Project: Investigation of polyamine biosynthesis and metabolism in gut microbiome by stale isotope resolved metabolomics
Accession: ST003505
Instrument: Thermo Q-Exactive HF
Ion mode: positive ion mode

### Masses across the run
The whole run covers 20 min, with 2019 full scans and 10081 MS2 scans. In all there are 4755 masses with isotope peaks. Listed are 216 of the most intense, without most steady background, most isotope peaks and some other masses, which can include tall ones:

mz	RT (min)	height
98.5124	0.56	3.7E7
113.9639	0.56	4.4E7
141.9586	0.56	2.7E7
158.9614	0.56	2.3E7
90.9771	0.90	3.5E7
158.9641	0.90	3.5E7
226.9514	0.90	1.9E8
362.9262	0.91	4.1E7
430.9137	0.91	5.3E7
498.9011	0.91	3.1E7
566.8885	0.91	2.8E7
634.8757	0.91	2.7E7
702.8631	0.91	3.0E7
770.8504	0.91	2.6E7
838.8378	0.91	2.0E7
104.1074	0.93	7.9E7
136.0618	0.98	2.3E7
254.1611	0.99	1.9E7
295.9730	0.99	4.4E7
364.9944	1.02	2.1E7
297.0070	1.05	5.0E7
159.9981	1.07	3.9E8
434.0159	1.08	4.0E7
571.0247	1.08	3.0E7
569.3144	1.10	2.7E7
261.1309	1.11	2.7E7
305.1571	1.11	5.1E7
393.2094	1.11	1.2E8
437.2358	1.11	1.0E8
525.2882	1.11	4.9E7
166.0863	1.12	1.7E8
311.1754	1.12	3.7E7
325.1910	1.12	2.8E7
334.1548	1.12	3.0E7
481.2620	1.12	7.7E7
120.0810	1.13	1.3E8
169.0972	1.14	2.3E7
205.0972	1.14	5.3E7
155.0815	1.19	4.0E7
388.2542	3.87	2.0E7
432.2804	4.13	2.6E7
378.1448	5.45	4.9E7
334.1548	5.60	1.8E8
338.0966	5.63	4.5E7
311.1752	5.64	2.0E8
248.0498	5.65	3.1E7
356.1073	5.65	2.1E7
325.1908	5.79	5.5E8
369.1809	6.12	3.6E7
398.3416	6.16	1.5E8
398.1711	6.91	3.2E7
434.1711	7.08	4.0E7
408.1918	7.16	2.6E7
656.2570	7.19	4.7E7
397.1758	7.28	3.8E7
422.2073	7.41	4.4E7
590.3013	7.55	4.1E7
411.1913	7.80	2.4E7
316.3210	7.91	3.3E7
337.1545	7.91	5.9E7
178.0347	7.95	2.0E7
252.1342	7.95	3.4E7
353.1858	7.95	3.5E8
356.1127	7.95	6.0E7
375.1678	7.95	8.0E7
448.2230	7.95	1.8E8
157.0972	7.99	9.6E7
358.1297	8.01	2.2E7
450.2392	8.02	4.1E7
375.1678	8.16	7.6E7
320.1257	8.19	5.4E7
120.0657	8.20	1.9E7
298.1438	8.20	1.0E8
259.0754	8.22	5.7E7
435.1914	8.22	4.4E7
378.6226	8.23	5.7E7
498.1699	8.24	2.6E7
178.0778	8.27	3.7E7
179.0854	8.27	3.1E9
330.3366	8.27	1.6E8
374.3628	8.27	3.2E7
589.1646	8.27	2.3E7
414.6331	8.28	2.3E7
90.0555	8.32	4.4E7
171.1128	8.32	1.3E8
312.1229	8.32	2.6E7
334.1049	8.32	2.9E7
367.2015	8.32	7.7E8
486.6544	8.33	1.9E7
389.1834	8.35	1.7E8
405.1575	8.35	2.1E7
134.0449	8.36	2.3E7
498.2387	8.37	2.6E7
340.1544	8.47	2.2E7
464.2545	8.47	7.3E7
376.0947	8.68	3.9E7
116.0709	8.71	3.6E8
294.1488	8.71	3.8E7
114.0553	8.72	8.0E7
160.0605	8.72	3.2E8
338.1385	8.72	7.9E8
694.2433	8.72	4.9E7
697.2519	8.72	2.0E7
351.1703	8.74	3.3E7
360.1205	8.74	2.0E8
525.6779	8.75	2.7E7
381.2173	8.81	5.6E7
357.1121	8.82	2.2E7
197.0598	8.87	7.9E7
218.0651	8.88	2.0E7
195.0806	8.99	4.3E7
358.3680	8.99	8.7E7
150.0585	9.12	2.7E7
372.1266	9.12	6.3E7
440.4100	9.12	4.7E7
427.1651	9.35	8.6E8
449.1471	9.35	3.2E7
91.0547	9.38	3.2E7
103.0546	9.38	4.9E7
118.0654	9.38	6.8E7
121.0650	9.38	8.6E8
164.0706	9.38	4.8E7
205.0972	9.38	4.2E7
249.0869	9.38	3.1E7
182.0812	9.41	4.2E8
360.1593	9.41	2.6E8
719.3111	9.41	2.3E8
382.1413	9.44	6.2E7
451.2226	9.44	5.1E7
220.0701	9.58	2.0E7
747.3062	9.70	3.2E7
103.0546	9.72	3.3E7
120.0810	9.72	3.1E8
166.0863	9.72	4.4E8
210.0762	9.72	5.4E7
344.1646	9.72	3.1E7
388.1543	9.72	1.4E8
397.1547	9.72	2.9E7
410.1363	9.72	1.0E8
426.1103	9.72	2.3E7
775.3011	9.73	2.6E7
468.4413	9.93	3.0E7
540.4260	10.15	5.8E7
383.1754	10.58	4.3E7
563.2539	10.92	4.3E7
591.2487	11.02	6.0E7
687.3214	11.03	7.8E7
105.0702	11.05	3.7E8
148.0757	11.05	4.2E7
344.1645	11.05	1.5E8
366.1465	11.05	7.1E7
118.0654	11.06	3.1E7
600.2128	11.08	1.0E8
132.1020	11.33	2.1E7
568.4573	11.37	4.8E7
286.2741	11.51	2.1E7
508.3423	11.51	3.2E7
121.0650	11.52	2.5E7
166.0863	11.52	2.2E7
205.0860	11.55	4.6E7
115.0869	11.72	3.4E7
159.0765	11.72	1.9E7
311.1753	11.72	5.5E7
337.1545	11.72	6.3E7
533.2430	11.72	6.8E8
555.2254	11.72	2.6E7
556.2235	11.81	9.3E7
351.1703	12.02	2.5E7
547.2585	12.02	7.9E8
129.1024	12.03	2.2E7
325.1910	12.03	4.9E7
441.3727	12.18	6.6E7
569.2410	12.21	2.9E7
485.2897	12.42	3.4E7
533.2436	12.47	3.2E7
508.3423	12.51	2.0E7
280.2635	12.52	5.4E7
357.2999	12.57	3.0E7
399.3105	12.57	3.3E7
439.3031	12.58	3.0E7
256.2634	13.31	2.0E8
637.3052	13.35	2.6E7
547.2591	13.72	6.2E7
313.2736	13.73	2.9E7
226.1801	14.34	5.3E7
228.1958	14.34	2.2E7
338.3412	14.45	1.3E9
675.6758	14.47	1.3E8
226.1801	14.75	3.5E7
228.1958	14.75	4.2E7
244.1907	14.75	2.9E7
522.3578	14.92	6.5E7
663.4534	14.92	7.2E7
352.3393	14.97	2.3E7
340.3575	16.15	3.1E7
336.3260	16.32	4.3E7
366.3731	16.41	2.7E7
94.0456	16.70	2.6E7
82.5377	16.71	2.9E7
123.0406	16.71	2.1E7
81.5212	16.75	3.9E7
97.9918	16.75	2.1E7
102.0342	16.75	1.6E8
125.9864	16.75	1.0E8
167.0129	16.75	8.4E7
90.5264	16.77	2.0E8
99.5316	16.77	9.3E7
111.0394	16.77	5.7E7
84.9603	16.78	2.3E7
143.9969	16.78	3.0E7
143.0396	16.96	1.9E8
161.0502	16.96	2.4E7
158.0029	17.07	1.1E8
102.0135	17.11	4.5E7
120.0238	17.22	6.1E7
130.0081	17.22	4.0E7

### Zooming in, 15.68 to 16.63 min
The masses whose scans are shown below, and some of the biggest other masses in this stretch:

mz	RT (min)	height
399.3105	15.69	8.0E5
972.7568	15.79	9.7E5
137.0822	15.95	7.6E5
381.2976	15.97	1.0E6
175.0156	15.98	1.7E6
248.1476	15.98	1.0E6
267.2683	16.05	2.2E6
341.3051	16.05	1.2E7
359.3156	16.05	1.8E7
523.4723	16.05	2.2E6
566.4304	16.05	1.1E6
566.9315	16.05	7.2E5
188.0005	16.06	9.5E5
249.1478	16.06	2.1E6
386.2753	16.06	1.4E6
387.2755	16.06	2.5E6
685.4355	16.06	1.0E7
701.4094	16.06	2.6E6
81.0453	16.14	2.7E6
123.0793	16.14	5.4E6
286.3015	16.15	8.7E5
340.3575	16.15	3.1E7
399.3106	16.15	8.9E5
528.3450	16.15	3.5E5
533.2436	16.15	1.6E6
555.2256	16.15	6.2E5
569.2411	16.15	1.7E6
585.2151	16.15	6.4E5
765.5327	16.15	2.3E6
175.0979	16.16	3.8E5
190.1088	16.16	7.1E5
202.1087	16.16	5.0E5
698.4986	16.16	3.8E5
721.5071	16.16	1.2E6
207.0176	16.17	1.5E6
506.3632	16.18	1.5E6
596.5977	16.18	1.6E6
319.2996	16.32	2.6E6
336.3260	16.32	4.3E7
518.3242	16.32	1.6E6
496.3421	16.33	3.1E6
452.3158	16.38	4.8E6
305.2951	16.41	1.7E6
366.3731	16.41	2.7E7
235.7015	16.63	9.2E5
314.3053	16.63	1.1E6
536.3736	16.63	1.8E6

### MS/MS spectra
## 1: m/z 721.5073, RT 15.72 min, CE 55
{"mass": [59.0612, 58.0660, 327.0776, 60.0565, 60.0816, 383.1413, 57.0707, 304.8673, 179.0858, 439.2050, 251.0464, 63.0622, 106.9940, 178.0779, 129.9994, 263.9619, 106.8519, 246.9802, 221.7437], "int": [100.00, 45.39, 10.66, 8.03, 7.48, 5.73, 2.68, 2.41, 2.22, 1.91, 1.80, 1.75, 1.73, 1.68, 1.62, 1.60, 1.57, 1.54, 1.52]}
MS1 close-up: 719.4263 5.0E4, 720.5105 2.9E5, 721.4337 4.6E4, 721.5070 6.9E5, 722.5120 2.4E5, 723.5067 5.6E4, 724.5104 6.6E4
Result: Tentative composition C44H70N2O4P+. This ion alone may not settle the call. Estimated probability 0.76.
Peak assignments:
60.0816 C3H10N+
59.0612 C2H7N2+
58.0660 C3H8N+

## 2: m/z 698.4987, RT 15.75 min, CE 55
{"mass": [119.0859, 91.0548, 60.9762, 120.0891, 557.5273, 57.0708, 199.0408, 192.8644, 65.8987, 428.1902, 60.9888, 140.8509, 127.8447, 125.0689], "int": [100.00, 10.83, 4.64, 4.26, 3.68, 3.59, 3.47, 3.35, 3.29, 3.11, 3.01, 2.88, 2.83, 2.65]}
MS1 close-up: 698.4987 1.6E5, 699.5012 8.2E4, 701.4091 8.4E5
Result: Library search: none. No confident formula. By mass alone: 119.0859 C9H11+, 91.0548 C7H7+.

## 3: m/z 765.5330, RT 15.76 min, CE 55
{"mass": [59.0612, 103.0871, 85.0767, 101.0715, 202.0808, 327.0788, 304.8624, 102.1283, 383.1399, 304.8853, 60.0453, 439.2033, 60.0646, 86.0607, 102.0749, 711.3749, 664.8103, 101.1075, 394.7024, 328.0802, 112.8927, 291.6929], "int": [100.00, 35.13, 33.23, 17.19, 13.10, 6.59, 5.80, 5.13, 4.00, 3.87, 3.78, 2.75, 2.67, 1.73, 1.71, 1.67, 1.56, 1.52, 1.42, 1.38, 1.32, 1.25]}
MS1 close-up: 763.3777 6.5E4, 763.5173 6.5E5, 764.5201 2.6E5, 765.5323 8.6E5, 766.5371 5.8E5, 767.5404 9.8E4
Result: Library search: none. No confident formula. By mass alone: 103.0871 C4H11N2O+, 102.1283 C6H16N+, 101.0715 C4H9N2O+, 85.0767 C4H9N2+.

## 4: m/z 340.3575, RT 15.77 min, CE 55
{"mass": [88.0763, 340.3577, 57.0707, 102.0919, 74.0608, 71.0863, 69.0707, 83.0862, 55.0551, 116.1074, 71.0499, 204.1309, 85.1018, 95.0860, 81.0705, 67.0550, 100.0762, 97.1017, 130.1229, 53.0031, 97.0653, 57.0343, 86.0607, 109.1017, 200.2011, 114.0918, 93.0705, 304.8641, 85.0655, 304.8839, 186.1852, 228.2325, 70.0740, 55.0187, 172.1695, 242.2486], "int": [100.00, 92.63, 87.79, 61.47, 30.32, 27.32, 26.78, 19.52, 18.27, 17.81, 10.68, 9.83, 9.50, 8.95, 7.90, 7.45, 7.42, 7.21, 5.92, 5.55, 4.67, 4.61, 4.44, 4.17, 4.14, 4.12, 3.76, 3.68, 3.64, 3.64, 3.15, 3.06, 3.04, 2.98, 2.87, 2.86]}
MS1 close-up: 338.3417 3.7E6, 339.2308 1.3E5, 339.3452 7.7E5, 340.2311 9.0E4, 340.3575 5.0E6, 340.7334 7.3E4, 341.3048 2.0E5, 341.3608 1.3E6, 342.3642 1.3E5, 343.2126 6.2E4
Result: Ion C22H46NO+, likely [M+H]+ of C22H45NO; structure open. Estimated probability 0.97. Likely class: Fatty Acyls.
Peak assignments:
340.3577 precursor
200.2011 C12H26NO+ (loss of C10H20)
130.1229 C7H16NO+
116.1074 C6H14NO+
114.0918 C6H12NO+
109.1017 C8H13+
102.0919 C5H12NO+
100.0762 C5H10NO+
97.1017 C7H13+
97.0653 C6H9O+
95.0860 C7H11+
88.0763 C4H10NO+
86.0607 C4H8NO+
85.1018 C6H13+
83.0862 C6H11+
81.0705 C6H9+
74.0608 C3H8NO+
71.0863 C5H11+
71.0499 C4H7O+
69.0707 C5H9+
67.0550 C5H7+
57.0707 C4H9+
57.0343 C3H5O+
55.0551 C4H7+

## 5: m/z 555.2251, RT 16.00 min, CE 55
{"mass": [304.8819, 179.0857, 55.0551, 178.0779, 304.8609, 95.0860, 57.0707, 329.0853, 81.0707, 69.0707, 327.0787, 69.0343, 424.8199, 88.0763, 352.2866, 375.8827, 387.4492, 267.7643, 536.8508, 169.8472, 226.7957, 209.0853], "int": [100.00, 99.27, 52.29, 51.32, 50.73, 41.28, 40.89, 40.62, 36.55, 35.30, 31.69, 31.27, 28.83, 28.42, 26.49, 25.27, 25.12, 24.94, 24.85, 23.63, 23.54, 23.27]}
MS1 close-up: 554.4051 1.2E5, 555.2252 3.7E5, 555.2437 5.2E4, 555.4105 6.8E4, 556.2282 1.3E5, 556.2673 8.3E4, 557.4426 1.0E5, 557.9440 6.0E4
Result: Ion C34H32N2NaO4+, likely [M+Na]+ of C34H32N2O4; structure open. This ion alone may not settle the call. Estimated probability 0.87.
Peak assignments:
327.0787 C23H12NaO+
179.0857 C14H11+
178.0779 C14H10+•
95.0860 C7H11+
88.0763 C4H10NO+
81.0707 C6H9+
69.0707 C5H9+
69.0343 C4H5O+
57.0707 C4H9+
55.0551 C4H7+

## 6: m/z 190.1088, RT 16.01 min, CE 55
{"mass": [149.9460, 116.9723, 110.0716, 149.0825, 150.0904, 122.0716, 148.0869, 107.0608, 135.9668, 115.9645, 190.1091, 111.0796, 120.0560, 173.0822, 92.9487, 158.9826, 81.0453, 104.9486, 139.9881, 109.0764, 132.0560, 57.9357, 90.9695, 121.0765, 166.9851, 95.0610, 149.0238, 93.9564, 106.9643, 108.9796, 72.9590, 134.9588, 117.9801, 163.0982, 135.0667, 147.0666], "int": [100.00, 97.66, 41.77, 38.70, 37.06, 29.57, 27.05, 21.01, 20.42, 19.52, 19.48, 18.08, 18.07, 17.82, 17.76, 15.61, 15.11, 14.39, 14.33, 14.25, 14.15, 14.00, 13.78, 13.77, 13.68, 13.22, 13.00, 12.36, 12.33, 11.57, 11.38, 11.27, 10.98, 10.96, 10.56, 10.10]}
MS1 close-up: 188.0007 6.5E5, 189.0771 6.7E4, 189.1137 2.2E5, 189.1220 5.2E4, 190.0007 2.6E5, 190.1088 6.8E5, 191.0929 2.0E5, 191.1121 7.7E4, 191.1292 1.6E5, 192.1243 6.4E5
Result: Ion formula C9H12N5+; adduct and structure open. This scan alone may not settle the call. Some main peaks are unassigned, so the spectrum may be mixed.

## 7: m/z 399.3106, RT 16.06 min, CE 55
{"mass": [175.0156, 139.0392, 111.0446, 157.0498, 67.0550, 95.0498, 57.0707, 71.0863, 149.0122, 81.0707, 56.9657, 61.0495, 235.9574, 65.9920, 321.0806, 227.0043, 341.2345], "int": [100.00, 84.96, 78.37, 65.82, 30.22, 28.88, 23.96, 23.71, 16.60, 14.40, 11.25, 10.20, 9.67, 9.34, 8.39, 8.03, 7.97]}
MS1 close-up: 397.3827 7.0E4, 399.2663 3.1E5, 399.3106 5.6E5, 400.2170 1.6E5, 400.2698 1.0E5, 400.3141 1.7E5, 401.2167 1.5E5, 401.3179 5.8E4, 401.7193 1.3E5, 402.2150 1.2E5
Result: Ion C23H43O5+, likely [M+H]+ of C23H42O5; structure open. Estimated probability 0.85. Likely class: Fatty Acyls.
Peak assignments:
341.2345 C19H33O5+ (loss of C4H10)
157.0498 C7H9O4+
139.0392 C7H7O3+
111.0446 C6H7O2+
95.0498 C6H7O+
81.0707 C6H9+
71.0863 C5H11+
67.0550 C5H7+
57.0707 C4H9+

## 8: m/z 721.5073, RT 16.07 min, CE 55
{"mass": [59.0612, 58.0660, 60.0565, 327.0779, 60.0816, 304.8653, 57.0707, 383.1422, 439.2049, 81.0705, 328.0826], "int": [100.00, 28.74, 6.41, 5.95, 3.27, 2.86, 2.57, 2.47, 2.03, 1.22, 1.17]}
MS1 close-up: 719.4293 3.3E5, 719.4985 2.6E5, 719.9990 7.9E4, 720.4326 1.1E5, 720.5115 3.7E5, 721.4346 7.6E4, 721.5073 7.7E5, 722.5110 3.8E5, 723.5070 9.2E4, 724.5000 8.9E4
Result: Tentative composition C44H70N2O4P+. This ion alone may not settle the call. Estimated probability 0.61.
Peak assignments:
59.0612 C2H7N2+
58.0660 C3H8N+

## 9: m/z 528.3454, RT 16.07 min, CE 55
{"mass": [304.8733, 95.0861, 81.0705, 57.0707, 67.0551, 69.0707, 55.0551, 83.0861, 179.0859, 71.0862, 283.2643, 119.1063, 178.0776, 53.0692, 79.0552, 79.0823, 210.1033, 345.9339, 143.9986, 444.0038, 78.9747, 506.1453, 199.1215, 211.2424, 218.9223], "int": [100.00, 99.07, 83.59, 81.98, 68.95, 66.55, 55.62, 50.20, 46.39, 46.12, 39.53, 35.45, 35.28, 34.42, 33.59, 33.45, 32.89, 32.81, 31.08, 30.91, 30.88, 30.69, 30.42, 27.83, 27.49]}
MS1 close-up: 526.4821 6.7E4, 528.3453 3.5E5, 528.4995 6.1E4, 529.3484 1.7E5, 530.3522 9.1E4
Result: Tentative composition C33H47NNaO3+. This ion alone may not settle the call. Estimated probability 0.71.
Peak assignments:
283.2643 C18H35O2+
211.2424 C15H31+
179.0859 C14H11+
178.0776 C14H10+•
119.1063 C6H15O2+
95.0861 C7H11+
83.0861 C6H11+
81.0705 C6H9+
79.0552 C6H7+
71.0862 C5H11+
69.0707 C5H9+
67.0551 C5H7+
57.0707 C4H9+
55.0551 C4H7+

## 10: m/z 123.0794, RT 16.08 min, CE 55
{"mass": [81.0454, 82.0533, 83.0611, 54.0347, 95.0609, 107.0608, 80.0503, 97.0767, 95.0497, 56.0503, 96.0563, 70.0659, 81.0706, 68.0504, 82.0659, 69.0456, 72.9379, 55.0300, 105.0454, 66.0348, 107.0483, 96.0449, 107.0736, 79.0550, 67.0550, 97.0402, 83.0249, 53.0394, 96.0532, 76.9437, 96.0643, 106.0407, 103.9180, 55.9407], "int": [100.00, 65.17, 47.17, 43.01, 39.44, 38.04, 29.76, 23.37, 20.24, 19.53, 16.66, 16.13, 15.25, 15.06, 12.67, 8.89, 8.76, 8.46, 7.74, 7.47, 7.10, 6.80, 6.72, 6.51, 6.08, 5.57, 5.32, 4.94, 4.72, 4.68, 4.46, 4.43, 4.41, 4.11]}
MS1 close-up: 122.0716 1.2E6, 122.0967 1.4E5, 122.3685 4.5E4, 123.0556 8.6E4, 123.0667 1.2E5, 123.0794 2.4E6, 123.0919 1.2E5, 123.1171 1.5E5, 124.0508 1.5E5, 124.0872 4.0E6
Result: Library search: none. No confident formula. By mass alone: 107.0608 C6H7N2+, 96.0563 C4H6N3+, 95.0609 C5H7N2+, 95.0497 C6H7O+, 83.0611 C4H7N2+, 81.0706 C6H9+, 81.0454 C4H5N2+.

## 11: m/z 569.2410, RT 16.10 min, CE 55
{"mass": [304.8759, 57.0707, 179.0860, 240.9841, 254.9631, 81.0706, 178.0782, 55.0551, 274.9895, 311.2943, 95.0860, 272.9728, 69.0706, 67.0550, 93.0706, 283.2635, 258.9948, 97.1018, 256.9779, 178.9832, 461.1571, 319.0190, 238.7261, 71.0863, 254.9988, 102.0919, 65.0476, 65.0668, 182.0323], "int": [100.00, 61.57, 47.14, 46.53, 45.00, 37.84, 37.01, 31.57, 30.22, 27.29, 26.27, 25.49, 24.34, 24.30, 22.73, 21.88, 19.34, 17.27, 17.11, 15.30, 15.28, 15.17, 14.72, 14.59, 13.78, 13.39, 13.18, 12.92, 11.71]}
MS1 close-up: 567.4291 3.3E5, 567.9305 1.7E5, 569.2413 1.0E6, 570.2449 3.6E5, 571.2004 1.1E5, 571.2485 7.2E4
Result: Tentative composition C35H34N2NaO4+. This ion alone may not settle the call. Some main peaks are unassigned, so the spectrum may be mixed.

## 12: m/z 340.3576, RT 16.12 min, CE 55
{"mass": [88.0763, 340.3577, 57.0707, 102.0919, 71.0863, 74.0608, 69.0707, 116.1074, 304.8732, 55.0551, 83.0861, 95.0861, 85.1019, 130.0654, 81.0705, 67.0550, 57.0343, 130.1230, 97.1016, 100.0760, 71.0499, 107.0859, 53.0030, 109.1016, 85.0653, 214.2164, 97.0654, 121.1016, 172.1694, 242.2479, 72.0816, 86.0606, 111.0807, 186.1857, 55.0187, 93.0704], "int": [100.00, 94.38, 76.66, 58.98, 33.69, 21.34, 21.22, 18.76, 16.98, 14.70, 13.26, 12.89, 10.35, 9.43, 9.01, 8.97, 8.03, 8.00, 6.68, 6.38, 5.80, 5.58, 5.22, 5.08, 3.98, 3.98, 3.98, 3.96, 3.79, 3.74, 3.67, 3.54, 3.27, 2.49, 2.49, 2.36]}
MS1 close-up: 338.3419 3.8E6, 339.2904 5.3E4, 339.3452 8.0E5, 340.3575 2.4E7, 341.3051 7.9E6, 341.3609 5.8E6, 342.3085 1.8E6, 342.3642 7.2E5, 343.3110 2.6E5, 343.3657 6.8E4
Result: [M+H]+ of C22H45NO; a weak lead is Docosanamide, CCCCCCCCCCCCCCCCCCCCCC(N)=O or something close to it. Estimated probability 0.63. Likely class: Fatty Acyls.
Peak assignments:
340.3577 precursor
130.1230 C7H16NO+
116.1074 C6H14NO+
109.1016 C8H13+
107.0859 C8H11+
102.0919 C5H12NO+
100.0760 C5H10NO+
97.1016 C7H13+
95.0861 C7H11+
88.0763 C4H10NO+
85.1019 C6H13+
83.0861 C6H11+
81.0705 C6H9+
74.0608 C3H8NO+
71.0863 C5H11+
71.0499 C4H7O+
69.0707 C5H9+
67.0550 C5H7+
57.0707 C4H9+
57.0343 C3H5O+
55.0551 C4H7+

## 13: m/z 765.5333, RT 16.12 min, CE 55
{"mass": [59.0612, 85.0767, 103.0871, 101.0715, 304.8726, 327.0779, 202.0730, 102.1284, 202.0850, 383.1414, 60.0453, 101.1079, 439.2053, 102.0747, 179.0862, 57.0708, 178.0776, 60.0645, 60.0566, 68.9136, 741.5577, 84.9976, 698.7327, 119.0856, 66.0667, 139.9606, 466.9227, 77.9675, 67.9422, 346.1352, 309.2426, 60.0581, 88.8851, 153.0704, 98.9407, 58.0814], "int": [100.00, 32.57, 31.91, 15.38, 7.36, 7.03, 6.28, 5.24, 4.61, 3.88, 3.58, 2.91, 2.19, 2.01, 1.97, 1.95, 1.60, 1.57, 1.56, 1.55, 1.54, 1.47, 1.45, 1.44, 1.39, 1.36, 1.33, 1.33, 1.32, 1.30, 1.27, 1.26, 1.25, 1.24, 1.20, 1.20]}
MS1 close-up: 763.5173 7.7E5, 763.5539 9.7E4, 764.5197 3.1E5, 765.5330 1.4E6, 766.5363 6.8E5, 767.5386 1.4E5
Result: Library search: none. No confident formula. By mass alone: 103.0871 C4H11N2O+, 102.1284 C6H16N+, 101.0715 C4H9N2O+, 85.0767 C4H9N2+.

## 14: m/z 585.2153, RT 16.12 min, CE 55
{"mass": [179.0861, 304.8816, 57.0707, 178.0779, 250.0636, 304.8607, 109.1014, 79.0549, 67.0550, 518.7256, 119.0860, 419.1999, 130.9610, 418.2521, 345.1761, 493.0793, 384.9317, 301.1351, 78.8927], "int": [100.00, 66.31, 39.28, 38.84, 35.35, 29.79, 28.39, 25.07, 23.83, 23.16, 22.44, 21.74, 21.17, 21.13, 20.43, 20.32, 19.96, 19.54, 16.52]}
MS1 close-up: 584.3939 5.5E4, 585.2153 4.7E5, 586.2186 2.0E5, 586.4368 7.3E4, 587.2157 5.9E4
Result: Ion C35H34KN2O4+, likely [M+K]+ of C35H34N2O4; structure open. This ion alone may not settle the call. Estimated probability 0.81.
Peak assignments:
301.1351 C20H17N2O+
250.0636 C14H13KNO+
179.0861 C14H11+
178.0779 C14H10+•
119.0860 C9H11+
109.1014 C8H13+
79.0549 C6H7+
67.0550 C5H7+
57.0707 C4H9+

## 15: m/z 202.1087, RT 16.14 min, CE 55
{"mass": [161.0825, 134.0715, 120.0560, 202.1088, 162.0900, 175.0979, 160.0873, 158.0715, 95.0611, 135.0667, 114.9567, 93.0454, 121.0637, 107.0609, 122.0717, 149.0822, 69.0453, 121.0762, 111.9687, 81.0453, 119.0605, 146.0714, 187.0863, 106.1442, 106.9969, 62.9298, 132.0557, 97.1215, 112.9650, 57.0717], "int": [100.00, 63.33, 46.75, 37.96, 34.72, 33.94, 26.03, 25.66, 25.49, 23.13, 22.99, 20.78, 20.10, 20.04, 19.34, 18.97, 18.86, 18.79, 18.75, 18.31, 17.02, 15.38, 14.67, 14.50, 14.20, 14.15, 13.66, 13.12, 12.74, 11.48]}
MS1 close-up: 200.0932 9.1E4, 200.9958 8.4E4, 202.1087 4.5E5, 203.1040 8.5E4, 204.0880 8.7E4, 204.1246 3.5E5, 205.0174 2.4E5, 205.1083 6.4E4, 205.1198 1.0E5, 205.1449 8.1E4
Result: Ion formula C10H12N5+; adduct and structure open. Estimated probability 0.99.
Peak assignments:
202.1088 precursor
187.0863 C9H9N5+•
175.0979 C9H11N4+ (loss of HCN)
162.0900 C8H10N4+•
161.0825 C8H9N4+ (loss of C2H3N)
160.0873 C9H10N3+ (loss of CH2N2)
158.0715 C9H8N3+ (loss of CH4N2)
149.0822 C7H9N4+ (loss of C3H3N)
146.0714 C8H8N3+ (loss of C2H4N2)
135.0667 C6H7N4+ (loss of C4H5N)
134.0715 C7H8N3+ (loss of C3H4N2)
132.0557 C7H6N3+ (loss of C3H6N2)
122.0717 C6H8N3+ (loss of C4H4N2)
121.0762 C7H9N2+ (loss of C3H3N3)
121.0637 C6H7N3+•
120.0560 C6H6N3+ (loss of C4H6N2)
119.0605 C7H7N2+ (loss of C3H5N3)
107.0609 C6H7N2+ (loss of C4H5N3)
95.0611 C5H7N2+ (loss of C5H5N3)
93.0454 C5H5N2+ (loss of C5H7N3)
81.0453 C4H5N2+ (loss of C6H7N3)
69.0453 C3H5N2+ (loss of C7H7N3)

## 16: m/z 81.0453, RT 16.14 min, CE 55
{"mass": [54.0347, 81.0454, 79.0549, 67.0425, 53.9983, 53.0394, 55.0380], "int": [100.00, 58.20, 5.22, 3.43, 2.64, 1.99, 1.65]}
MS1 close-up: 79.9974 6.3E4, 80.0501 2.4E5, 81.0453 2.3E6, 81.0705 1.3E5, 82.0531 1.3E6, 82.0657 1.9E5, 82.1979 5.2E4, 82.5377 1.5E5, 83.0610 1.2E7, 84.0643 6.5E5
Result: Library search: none. No confident formula. Losses from the precursor: HCN to 54.0347.

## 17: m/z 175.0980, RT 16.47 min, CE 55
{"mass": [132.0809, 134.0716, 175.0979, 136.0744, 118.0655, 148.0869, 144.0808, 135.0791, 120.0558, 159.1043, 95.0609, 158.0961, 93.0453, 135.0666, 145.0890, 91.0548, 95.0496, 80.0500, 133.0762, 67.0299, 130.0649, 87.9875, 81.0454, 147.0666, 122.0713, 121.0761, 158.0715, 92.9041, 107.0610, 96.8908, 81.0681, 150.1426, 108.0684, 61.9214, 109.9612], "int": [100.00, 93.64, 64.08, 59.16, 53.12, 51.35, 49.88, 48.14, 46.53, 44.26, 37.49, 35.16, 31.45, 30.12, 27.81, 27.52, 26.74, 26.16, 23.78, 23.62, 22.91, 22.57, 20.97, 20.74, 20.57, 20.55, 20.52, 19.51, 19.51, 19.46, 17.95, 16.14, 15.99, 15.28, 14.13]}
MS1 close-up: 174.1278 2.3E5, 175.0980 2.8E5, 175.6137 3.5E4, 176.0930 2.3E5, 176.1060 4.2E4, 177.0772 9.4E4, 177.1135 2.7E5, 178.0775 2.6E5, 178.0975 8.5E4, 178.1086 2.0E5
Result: This mass peaks at the same time as that of scan 15, whose fragments include this mass, so it may be a piece broken off in the ion source. From this scan alone: Ion formula C9H11N4+; adduct and structure open. Estimated probability 0.97.
Peak assignments:
175.0979 precursor
158.0715 C9H8N3+ (loss of NH3)
148.0869 C8H10N3+ (loss of HCN)
147.0666 C7H7N4+ (loss of C2H4)
136.0744 C6H8N4+•
135.0791 C7H9N3+•
135.0666 C6H7N4+ (loss of C3H4)
134.0716 C7H8N3+ (loss of C2H3N)
133.0762 C8H9N2+ (loss of CH2N2)
122.0713 C6H8N3+ (loss of C3H3N)
121.0761 C7H9N2+ (loss of C2H2N2)
120.0558 C6H6N3+ (loss of C3H5N)
118.0655 C8H8N+ (loss of CH3N3)
108.0684 C6H8N2+•
107.0610 C6H7N2+ (loss of C3H4N2)
95.0609 C5H7N2+ (loss of C4H4N2)
93.0453 C5H5N2+ (loss of C4H6N2)
91.0548 C7H7+ (loss of C2H4N4)
81.0454 C4H5N2+ (loss of C5H6N2)
80.0500 C5H6N+ (loss of C4H5N3)
67.0299 C3H3N2+ (loss of C6H8N2)

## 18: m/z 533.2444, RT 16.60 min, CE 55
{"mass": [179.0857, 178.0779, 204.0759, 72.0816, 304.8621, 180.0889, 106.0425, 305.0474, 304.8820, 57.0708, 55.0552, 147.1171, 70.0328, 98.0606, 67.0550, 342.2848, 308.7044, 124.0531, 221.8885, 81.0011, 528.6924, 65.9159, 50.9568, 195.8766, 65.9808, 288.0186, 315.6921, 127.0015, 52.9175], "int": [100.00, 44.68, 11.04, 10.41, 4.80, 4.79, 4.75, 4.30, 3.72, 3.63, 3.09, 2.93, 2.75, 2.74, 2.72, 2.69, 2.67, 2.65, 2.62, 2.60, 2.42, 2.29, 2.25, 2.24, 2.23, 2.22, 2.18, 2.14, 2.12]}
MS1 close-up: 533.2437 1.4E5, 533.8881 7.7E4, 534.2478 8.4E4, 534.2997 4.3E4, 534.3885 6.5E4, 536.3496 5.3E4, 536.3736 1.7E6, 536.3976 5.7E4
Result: Ion C34H33N2O4+, likely [M+H]+ of C34H32N2O4; structure open. Estimated probability 0.90.
Ranked candidates for C34H32N2O4 [M+H]+:
O=C(NCCCCNC(=O)OCC1c2ccccc2-c2ccccc21)OCC1c2ccccc2-c2ccccc21 (in silico) (0.23)
other (0.77)
Peak assignments:
179.0857 C14H11+
178.0779 C14H10+•
72.0816 C4H10N+

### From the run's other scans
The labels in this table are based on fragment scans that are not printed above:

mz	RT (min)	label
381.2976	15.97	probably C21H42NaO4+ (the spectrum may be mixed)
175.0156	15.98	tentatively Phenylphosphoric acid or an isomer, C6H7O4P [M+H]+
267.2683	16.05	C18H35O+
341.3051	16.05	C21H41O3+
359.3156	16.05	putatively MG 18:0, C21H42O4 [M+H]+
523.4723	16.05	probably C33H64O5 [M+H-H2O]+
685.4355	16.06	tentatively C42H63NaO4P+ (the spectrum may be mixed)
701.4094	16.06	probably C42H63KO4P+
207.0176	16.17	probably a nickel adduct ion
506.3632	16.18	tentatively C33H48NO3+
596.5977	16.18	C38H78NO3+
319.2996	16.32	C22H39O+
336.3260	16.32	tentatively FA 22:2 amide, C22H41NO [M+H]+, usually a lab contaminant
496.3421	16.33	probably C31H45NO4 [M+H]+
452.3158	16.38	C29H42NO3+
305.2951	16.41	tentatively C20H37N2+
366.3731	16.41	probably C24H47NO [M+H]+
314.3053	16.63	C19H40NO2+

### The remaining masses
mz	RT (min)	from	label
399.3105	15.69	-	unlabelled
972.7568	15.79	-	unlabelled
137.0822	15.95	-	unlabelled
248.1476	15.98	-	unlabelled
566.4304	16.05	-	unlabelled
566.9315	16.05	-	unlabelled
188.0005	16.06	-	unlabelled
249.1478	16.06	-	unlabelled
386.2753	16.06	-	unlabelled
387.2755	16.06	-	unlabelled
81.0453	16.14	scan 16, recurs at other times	unlabelled (perhaps background, or a peak's tail)
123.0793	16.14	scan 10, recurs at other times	unlabelled (perhaps background, or a peak's tail)
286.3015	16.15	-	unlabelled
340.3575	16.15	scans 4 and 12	tentatively Docosanamide or an isomer, C22H45NO [M+H]+, usually a lab contaminant
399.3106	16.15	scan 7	probably C23H42O5 [M+H]+
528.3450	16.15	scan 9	tentatively C33H47NNaO3+
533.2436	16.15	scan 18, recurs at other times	probably C34H32N2O4 [M+H]+ (perhaps background, or a peak's tail)
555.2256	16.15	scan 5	probably C34H32N2O4 [M+Na]+
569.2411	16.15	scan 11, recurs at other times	tentatively C35H34N2NaO4+ (the spectrum may be mixed) (perhaps background, or a peak's tail)
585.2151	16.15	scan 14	probably C35H34N2O4 [M+K]+
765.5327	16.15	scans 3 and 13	unlabelled
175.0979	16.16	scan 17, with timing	C9H11N4+, probably an in-source fragment of the molecule that gives 202.1087 (C10H12N5+)
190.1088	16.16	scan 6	probably C9H12N5+ (the spectrum may be mixed)
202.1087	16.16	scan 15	C10H12N5+
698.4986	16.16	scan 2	unlabelled
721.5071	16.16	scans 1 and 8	tentatively C44H70N2O4P+
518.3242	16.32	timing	probably [M+Na]+ of the molecule that gives 496.3421 (C31H45NO4)
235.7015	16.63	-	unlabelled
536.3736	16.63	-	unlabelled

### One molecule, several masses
- At 16.33 min, 2 masses probably come from one molecule, C31H45NO4: 496.3421 [M+H]+ and 518.3242 [M+Na]+.